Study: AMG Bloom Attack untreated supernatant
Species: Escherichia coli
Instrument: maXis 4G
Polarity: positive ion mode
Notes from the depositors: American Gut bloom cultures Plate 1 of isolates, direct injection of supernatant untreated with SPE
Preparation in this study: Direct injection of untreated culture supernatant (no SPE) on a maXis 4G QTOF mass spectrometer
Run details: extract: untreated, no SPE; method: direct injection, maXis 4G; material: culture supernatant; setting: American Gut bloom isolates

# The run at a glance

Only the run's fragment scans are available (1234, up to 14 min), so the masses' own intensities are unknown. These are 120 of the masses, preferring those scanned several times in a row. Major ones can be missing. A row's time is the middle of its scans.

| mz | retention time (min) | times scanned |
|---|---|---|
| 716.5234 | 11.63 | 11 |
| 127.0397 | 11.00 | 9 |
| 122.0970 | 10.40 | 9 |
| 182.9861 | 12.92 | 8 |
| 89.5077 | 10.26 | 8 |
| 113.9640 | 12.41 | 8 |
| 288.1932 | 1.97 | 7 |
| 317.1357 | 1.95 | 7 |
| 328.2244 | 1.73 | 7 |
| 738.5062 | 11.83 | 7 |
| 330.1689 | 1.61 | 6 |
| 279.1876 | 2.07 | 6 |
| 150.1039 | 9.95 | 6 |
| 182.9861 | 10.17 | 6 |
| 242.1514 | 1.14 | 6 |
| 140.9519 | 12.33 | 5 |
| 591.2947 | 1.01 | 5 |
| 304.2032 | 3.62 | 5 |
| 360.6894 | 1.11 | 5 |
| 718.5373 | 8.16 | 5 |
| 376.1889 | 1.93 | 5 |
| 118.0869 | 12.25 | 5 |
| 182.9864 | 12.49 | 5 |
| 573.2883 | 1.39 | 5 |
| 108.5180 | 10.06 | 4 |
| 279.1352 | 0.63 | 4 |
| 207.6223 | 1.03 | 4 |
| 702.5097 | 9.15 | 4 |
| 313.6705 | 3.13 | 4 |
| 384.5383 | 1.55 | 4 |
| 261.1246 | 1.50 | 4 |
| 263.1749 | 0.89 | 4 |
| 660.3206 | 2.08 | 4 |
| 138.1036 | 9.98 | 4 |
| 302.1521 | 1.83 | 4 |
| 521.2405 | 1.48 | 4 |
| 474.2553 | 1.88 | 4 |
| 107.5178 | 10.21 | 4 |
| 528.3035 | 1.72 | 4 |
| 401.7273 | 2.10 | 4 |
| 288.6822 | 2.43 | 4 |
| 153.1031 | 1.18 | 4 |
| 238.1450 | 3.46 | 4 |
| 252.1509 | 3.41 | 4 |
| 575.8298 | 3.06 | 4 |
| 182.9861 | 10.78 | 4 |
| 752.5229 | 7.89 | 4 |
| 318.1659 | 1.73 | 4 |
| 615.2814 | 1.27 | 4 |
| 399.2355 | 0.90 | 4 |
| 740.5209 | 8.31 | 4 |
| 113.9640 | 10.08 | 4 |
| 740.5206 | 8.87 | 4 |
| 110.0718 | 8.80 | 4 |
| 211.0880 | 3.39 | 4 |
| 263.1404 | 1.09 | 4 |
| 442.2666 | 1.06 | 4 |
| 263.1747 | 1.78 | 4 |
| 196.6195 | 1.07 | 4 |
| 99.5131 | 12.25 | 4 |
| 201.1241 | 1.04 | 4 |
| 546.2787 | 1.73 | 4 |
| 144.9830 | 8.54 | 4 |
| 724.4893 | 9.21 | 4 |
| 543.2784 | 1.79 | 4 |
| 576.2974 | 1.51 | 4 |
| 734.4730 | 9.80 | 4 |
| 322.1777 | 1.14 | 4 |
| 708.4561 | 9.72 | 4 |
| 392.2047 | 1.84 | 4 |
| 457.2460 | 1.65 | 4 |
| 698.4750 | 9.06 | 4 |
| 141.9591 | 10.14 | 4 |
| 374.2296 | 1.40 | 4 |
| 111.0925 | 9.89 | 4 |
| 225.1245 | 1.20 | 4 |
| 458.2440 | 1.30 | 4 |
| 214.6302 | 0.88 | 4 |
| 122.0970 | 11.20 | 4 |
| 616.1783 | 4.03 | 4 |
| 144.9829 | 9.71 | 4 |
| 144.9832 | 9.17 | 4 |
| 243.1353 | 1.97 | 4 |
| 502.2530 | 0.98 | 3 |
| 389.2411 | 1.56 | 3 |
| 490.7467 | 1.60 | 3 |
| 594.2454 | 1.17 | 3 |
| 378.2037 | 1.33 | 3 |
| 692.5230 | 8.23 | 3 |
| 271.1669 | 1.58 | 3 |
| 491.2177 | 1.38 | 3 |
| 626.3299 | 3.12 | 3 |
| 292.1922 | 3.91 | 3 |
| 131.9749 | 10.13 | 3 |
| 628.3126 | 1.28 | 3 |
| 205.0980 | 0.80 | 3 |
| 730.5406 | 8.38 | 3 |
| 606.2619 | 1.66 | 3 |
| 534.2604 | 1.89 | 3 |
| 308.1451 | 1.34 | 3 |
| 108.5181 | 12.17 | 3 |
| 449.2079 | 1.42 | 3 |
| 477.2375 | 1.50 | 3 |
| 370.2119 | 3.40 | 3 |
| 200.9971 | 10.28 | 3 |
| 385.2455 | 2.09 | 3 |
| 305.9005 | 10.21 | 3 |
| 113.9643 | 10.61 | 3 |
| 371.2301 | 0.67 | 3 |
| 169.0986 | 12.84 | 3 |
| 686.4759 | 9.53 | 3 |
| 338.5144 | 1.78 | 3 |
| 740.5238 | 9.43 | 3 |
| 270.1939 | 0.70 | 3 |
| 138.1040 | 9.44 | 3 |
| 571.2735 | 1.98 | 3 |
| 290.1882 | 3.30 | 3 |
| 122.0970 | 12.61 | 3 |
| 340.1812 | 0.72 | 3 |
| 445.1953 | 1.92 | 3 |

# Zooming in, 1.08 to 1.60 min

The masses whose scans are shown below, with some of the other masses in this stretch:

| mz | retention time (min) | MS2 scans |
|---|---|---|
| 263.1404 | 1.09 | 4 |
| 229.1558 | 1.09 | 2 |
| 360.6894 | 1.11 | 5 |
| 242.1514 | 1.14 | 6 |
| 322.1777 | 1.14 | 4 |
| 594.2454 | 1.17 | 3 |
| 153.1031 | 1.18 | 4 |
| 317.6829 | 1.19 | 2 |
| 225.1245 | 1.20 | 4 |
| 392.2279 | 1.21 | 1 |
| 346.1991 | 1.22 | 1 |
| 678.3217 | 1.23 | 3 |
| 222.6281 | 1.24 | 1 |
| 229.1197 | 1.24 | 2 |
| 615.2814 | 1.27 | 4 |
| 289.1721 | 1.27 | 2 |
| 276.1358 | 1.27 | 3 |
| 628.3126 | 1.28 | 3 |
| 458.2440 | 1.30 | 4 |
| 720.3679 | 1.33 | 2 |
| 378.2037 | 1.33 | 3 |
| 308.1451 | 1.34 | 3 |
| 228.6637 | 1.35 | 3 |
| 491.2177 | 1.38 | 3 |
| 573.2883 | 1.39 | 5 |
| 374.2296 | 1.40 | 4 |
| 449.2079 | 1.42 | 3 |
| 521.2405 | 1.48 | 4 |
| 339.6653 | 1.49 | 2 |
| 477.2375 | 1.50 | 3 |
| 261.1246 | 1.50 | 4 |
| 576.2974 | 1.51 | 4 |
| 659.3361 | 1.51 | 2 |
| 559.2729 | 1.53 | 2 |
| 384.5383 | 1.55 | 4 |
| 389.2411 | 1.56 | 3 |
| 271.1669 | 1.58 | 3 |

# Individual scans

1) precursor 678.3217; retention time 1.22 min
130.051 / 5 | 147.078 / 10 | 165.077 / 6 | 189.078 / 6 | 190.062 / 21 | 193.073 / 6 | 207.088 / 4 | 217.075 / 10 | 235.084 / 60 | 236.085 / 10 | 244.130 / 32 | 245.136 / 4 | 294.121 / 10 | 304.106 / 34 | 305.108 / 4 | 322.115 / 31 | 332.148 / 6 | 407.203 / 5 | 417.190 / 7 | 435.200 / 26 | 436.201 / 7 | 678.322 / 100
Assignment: Ion C29H44N9O10+, likely [M+H]+ of C29H43N9O10; structure open. (p = 0.74).
Peaks:
  189.078 = C9H9N4O+
  190.062 = C9H8N3O2+
  193.073 = C8H9N4O2+
  207.088 = C9H11N4O2+
  217.075 = C12H11NO3+•
  678.322 = C29H44N9O10+ precursor

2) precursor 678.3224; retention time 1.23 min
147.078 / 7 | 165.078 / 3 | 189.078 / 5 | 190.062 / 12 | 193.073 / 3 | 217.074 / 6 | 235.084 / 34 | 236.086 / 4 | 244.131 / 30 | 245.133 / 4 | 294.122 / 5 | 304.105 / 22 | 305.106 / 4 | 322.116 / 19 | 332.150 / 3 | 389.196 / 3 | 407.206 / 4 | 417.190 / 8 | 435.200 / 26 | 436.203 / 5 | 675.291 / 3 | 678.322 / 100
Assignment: Best ion formula, uncertain: C29H44N9O10+. (p = 0.84).
Peaks:
  165.078 = C7H9N4O+
  189.078 = C9H9N4O+
  190.062 = C9H8N3O2+
  193.073 = C8H9N4O2+
  217.074 = C12H11NO3+•
  235.084 = C10H11N4O3+
  678.322 = C29H44N9O10+ precursor

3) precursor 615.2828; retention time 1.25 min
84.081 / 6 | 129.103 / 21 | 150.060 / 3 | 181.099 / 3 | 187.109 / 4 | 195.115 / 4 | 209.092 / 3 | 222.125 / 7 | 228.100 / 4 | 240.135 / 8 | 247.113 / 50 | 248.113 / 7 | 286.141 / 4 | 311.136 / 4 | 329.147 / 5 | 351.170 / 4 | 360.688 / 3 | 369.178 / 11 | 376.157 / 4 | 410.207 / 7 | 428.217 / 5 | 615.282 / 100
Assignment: Ion C26H43N6O9S+, likely [M+H]+ of C26H42N6O9S; structure open. (p = 0.78).
Peaks:
  84.081 = C5H10N+
  129.103 = C6H13N2O+
  187.109 = C8H15N2O3+
  209.092 = C10H13N2O3+
  240.135 = C11H18N3O3+
  286.141 = C12H20N3O5+
  329.147 = C13H21N4O6+
  351.170 = C13H27N4O5S+
  369.178 = C16H25N4O6+
  615.282 = C26H43N6O9S+ precursor

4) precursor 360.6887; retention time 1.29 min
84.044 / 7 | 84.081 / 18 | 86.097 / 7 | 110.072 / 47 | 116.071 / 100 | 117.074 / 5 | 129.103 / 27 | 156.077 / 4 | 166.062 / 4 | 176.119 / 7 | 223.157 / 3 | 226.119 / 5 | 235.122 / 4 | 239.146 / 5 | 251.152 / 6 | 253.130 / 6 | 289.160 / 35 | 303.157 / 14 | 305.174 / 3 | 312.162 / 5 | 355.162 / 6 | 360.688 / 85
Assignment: Low-mass fragments fit 129.103 C6H13N2O+, 116.071 C5H10NO2+, 86.097 C5H12N+, 84.081 C5H10N+, 84.044 C4H6NO+. Often a marker: 84.081 (lysine or pipecolate immonium); isomers are possible.

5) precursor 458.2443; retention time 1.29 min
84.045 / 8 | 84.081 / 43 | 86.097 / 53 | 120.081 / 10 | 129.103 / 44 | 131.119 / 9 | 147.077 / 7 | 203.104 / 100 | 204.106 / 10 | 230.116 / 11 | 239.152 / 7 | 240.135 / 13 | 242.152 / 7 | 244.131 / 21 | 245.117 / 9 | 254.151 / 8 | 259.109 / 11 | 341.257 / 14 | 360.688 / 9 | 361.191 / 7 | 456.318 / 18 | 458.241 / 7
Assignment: Low-mass fragments fit 131.119 C6H15N2O+, 129.103 C6H13N2O+, 120.081 C8H10N+, 86.097 C5H12N+, 84.081 C5H10N+, 84.045 C4H6NO+. Often a marker: 86.097 (leucine or isoleucine immonium), 84.081 (lysine or pipecolate immonium); isomers are possible.

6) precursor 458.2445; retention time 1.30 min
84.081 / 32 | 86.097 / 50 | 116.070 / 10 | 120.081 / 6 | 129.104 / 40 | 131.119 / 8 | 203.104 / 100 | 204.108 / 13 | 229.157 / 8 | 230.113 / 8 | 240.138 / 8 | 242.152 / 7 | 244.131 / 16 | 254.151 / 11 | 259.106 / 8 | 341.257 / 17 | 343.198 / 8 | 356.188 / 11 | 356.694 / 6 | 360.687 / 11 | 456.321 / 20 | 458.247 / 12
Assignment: Low-mass fragments fit 131.119 C6H15N2O+, 120.081 C8H10N+, 116.070 C5H10NO2+, 86.097 C5H12N+, 84.081 C5H10N+. Often a marker: 86.097 (leucine or isoleucine immonium), 84.081 (lysine or pipecolate immonium); isomers are possible.

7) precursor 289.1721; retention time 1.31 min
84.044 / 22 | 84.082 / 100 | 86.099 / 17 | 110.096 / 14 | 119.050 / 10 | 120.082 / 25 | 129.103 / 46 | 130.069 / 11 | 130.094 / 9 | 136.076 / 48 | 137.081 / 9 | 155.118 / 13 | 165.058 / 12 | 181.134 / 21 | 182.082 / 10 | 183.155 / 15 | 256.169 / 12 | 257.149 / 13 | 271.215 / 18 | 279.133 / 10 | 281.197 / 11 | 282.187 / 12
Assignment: Low-mass fragments fit 120.082 C8H10N+, 110.096 C7H12N+, 84.082 C5H10N+, 84.044 C4H6NO+. Often a marker: 120.082 (phenylalanine immonium), 84.082 (lysine or pipecolate immonium), 84.044 (glutamate or glutamine fragment); isomers are possible.

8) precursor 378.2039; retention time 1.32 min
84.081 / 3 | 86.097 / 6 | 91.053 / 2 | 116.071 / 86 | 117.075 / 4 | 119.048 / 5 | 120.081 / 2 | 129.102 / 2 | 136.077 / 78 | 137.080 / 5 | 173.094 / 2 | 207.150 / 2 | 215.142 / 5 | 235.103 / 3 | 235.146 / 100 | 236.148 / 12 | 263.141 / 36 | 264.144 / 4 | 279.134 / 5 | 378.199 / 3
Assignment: [M+H]+ of C19H27N3O5; probably Tyr-Val-Pro, CC(C)C(NC(=O)C(N)Cc1ccc(O)cc1)C(=O)N1CCCC1C(=O)O or a near isomer. (p = 0.70). Class: Carboxylic acids and derivatives.
Peaks:
  86.097 = C5H12N+
  116.071 = C5H10NO2+
  136.077 = C8H10NO+
  235.146 = C13H19N2O2+
  263.141 = C14H19N2O3+
  279.134 = C14H19N2O4+ loss of C5H9NO
  378.199 = C19H28N3O5+ precursor

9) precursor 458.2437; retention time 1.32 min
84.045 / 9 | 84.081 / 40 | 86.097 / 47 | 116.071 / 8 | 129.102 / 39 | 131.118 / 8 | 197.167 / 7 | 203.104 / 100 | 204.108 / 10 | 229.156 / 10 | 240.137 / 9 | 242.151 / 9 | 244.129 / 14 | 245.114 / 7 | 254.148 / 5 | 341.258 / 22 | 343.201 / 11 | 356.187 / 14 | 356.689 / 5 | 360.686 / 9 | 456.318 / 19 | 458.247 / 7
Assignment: Low-mass fragments fit 116.071 C5H10NO2+, 86.097 C5H12N+, 84.081 C5H10N+, 84.045 C4H6NO+. Often a marker: 86.097 (leucine or isoleucine immonium), 84.081 (lysine or pipecolate immonium); isomers are possible.

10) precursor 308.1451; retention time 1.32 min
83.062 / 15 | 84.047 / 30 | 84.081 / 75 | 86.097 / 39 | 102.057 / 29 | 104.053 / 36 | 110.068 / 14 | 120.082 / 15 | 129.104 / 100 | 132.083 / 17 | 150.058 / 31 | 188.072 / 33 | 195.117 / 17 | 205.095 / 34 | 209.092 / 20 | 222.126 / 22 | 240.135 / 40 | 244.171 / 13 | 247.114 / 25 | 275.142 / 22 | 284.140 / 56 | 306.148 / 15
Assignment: Low-mass fragments fit 129.104 C6H13N2O+, 120.082 C8H10N+, 86.097 C5H12N+, 84.081 C5H10N+. Often a marker: 86.097 (leucine or isoleucine immonium), 84.081 (lysine or pipecolate immonium); isomers are possible.

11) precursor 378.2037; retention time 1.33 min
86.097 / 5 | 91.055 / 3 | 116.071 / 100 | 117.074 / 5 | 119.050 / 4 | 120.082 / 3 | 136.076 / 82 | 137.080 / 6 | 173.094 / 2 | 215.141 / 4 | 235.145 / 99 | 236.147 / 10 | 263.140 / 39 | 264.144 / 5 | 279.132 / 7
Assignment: Ion C19H28N3O5+, likely [M+H]+ of C19H27N3O5; structure open. (p = 0.96). Class: Carboxylic acids and derivatives.
Candidates for C19H27N3O5 [M+H]+, with the chance of each:
  Val-Tyr-Pro, CC(C)C(N)C(=O)NC(Cc1ccc(O)cc1)C(=O)N1CCCC1C(=O)O, p=0.27
  Tyr-Val-Pro, CC(C)C(NC(=O)C(N)Cc1ccc(O)cc1)C(=O)N1CCCC1C(=O)O, p=0.20
  none of these, p=0.53
Peaks:
  86.097 = C5H12N+
  116.071 = C5H10NO2+
  136.076 = C8H10NO+
  235.145 = C13H19N2O2+
  263.140 = C14H19N2O3+

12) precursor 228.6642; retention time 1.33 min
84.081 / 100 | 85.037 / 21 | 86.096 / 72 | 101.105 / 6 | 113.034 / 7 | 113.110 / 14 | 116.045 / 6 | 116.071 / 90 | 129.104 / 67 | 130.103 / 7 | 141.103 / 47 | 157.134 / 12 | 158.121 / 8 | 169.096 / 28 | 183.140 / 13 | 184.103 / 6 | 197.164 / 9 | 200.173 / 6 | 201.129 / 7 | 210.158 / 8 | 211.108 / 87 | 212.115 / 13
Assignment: No confident match or formula.

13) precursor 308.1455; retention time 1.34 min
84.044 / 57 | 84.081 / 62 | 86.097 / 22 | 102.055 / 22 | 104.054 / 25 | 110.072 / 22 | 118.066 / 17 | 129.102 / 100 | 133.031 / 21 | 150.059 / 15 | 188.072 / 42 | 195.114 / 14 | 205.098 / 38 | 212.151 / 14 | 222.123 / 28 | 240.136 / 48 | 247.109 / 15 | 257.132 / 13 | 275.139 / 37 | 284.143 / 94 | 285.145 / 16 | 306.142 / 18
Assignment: Low-mass fragments fit 118.066 C8H8N+, 102.055 C4H8NO2+, 86.097 C5H12N+, 84.081 C5H10N+, 84.044 C4H6NO+. Often a marker: 86.097 (leucine or isoleucine immonium), 84.081 (lysine or pipecolate immonium), 84.044 (glutamate or glutamine fragment); isomers are possible.

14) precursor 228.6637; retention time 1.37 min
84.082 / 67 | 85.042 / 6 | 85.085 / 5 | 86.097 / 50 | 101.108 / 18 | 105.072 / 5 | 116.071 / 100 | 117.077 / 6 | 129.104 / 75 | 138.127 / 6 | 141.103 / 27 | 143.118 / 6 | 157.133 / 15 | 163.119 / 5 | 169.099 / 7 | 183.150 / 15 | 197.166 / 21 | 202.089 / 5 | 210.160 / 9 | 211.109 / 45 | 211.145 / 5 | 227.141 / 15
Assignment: Not annotated.

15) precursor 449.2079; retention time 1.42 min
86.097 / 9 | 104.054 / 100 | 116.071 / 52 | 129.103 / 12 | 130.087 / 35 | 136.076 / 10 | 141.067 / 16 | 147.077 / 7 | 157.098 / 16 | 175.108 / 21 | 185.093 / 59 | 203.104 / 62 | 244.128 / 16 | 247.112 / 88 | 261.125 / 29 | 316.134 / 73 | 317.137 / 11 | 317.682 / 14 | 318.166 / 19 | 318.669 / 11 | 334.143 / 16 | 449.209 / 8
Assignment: [M+H]+ of C18H32N4O7S; probably CSCCC(NC(=O)C(NC(=O)C(N)C(C)O)C(C)O)C(=O)N1CCCC1C(=O)O or a near isomer. (p = 0.76). Class: Carboxylic acids and derivatives.
Peaks:
  86.097 = C5H12N+
  104.054 = C4H10NS+
  116.071 = C5H10NO2+
  129.103 = C6H13N2O+
  130.087 = C6H12NO2+
  136.076 = C8H10NO+
  147.077 = C5H11N2O3+
  157.098 = C7H13N2O2+
  175.108 = C7H15N2O3+
  185.093 = C8H13N2O3+
  203.104 = C8H15N2O4+
  247.112 = C10H19N2O3S+
  316.134 = C13H22N3O4S+
  334.143 = C13H24N3O5S+
  449.209 = C18H33N4O7S+ precursor

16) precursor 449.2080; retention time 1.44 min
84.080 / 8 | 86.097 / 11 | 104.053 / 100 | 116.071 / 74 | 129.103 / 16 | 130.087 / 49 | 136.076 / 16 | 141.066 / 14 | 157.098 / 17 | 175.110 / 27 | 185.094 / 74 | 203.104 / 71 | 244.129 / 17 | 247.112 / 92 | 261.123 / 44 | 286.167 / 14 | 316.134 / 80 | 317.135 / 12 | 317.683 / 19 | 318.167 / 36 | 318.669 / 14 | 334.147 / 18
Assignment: [M+H]+ of C18H32N4O7S; probably CSCCC(NC(=O)C(NC(=O)C(N)C(C)O)C(C)O)C(=O)N1CCCC1C(=O)O or a near isomer. (p = 0.76). Class: Carboxylic acids and derivatives.
Peaks:
  84.080 = C5H10N+
  86.097 = C5H12N+
  104.053 = C4H10NS+
  116.071 = C5H10NO2+
  129.103 = C6H13N2O+
  130.087 = C6H12NO2+
  136.076 = C8H10NO+
  141.066 = C6H9N2O2+
  157.098 = C7H13N2O2+
  185.094 = C8H13N2O3+
  203.104 = C8H15N2O4+
  244.129 = C10H18N3O4+
  247.112 = C10H19N2O3S+
  286.167 = C14H24NO5+
  316.134 = C13H22N3O4S+
  318.167 = C13H24N3O6+

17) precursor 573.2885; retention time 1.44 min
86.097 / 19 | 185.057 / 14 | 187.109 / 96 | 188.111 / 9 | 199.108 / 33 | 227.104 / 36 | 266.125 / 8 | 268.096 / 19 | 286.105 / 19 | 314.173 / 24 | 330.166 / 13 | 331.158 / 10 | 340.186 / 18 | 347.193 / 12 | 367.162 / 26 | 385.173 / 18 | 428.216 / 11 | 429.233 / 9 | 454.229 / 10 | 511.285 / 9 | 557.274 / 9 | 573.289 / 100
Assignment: Ion C24H41N6O10+, likely [M+H]+ of C24H40N6O10; structure open. This scan alone may not settle the call. (p = 0.90).
Peaks:
  86.097 = C5H12N+
  187.109 = C8H15N2O3+
  199.108 = C9H15N2O3+
  286.105 = C11H16N3O6+
  314.173 = C14H24N3O5+
  330.166 = C14H24N3O6+
  331.158 = C8H23N6O8+
  347.193 = C14H27N4O6+
  385.173 = C16H25N4O7+
  454.229 = C20H32N5O7+
  573.289 = C24H41N6O10+ precursor

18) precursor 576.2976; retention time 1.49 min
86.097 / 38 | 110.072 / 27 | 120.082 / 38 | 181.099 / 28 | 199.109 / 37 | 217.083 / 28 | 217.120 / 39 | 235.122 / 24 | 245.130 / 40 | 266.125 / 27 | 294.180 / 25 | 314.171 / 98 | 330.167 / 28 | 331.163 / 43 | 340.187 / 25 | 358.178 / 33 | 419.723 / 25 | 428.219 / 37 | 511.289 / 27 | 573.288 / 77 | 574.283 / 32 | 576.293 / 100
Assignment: Low-mass fragments fit 120.082 C8H10N+, 86.097 C5H12N+. Often a marker: 120.082 (phenylalanine immonium), 86.097 (leucine or isoleucine immonium); isomers are possible.

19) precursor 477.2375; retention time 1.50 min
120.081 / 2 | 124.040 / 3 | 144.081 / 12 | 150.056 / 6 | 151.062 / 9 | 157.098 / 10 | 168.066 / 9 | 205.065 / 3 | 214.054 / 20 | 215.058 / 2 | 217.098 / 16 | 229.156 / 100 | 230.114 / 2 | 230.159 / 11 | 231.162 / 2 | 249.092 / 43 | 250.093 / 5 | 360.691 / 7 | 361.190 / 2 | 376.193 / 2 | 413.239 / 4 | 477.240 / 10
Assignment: Ion C20H37N4O7S+, likely [M+H]+ of C20H36N4O7S; structure open. (p = 0.86). Class: Polypeptides. This scan alone may not settle the call.
Candidates for C20H36N4O7S [M+H]+, with the chance of each:
  CCC(C)C(NC(=O)C1CCCN1C(=O)C(CCS(C)=O)NC(=O)C(N)C(C)O)C(=O)O (in silico), p=0.07
  CC(C)CC(NC(=O)C1CCCN1C(=O)C(CCS(C)=O)NC(=O)C(N)C(C)O)C(=O)O (in silico), p=0.03
  none of these, p=0.90
Peaks:
  144.081 = C10H10N+
  150.056 = C8H8NO2+
  151.062 = C6H7N4O+
  157.098 = C7H13N2O2+
  168.066 = C8H10NO3+
  214.054 = C9H12NO3S+
  217.098 = C12H13N2O2+
  229.156 = C11H21N2O3+
  477.240 = C20H37N4O7S+ precursor

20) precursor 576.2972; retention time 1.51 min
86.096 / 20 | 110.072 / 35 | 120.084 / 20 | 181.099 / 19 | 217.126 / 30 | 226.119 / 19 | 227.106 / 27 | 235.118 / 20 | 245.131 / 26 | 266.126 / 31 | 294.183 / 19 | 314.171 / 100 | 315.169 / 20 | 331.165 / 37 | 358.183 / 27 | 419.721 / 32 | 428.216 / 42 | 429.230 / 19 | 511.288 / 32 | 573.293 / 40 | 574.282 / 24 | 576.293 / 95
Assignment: Best ion formula, uncertain: C23H42N7O10+. Another ion of the same compound would help confirm this. (p = 0.53).
Peaks:
  86.096 = C5H12N+
  110.072 = C5H8N3+
  226.119 = C10H16N3O3+
  227.106 = C15H15O2+
  245.131 = C14H17N2O2+
  266.126 = C11H16N5O3+
  294.183 = C15H24N3O3+
  314.171 = C14H24N3O5+
  331.165 = C15H25NO7+•
  428.216 = C18H30N5O7+
  429.230 = C14H33N6O9+
  576.293 = C23H42N7O10+ precursor

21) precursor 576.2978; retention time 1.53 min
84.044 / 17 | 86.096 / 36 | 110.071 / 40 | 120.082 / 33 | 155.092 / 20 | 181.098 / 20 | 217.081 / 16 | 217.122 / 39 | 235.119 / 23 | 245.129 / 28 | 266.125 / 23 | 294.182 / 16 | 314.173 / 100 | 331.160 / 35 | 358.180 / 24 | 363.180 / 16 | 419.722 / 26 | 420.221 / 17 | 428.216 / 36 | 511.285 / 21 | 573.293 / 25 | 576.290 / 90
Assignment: Low-mass fragments fit 120.082 C8H10N+, 86.096 C5H12N+, 84.044 C4H6NO+. Often a marker: 120.082 (phenylalanine immonium), 86.096 (leucine or isoleucine immonium), 84.044 (glutamate or glutamine fragment); isomers are possible.

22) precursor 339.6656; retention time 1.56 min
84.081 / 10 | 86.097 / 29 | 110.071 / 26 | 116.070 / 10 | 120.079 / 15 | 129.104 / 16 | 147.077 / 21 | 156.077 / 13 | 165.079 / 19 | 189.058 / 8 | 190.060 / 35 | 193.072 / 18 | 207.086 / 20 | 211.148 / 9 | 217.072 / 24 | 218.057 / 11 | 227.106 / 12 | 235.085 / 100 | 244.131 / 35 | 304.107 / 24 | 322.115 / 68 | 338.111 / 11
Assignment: Low-mass fragments fit 116.070 C5H10NO2+, 110.071 C5H8N3+, 86.097 C5H12N+, 84.081 C5H10N+. Often a marker: 110.071 (histidine immonium), 86.097 (leucine or isoleucine immonium); isomers are possible.

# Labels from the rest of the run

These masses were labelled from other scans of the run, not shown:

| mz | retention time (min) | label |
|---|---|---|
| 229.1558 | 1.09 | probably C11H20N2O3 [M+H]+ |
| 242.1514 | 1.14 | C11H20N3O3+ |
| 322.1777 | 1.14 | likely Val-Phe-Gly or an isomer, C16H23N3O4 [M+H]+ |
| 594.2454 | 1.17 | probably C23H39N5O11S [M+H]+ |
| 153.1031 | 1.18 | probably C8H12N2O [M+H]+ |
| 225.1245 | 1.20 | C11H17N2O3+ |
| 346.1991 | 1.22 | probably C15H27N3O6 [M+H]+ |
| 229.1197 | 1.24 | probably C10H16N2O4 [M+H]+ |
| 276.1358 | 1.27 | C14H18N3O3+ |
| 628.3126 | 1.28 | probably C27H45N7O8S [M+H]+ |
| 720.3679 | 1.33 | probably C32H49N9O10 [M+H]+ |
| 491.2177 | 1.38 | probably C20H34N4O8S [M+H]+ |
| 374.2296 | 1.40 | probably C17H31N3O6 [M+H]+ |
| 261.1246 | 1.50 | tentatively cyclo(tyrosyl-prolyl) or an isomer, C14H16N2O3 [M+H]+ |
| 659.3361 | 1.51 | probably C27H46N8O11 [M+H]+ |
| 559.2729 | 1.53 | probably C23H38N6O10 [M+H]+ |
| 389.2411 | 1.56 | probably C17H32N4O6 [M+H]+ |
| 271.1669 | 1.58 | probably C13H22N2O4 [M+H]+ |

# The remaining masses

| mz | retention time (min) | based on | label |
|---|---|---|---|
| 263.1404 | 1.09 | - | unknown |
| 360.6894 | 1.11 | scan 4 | unknown |
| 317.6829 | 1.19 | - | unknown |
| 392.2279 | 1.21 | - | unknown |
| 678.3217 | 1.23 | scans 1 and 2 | probably C29H43N9O10 [M+H]+ |
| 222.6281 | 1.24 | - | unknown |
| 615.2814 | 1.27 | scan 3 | probably C26H42N6O9S [M+H]+ |
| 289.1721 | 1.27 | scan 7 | unknown |
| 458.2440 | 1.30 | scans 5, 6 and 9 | unknown |
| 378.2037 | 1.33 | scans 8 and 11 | likely Tyr-Val-Pro or an isomer, C19H27N3O5 [M+H]+ |
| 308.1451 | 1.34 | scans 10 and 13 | unknown |
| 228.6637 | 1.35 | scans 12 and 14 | unknown |
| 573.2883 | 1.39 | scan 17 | probably C24H40N6O10 [M+H]+ |
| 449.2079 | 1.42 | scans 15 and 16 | likely CSCCC(NC(=O)C(NC(=O)C(N)C(C)O)C(C)O)C(=O)N1CCCC1C(=O)O or an isomer, C18H32N4O7S [M+H]+ |
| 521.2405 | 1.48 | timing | probably [2M+H]+ of the molecule that gives 261.1246 (tentatively cyclo(tyrosyl-prolyl) or an isomer) |
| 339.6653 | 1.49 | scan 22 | unknown |
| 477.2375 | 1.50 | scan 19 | probably C20H36N4O7S [M+H]+ |
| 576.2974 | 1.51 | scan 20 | tentatively C23H42N7O10+ |
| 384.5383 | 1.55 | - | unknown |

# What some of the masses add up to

- At 1.50 min, 2 masses probably come from one molecule, tentatively cyclo(tyrosyl-prolyl) or an isomer (C14H16N2O3): 261.1246 [M+H]+ and 521.2405 [2M+H]+.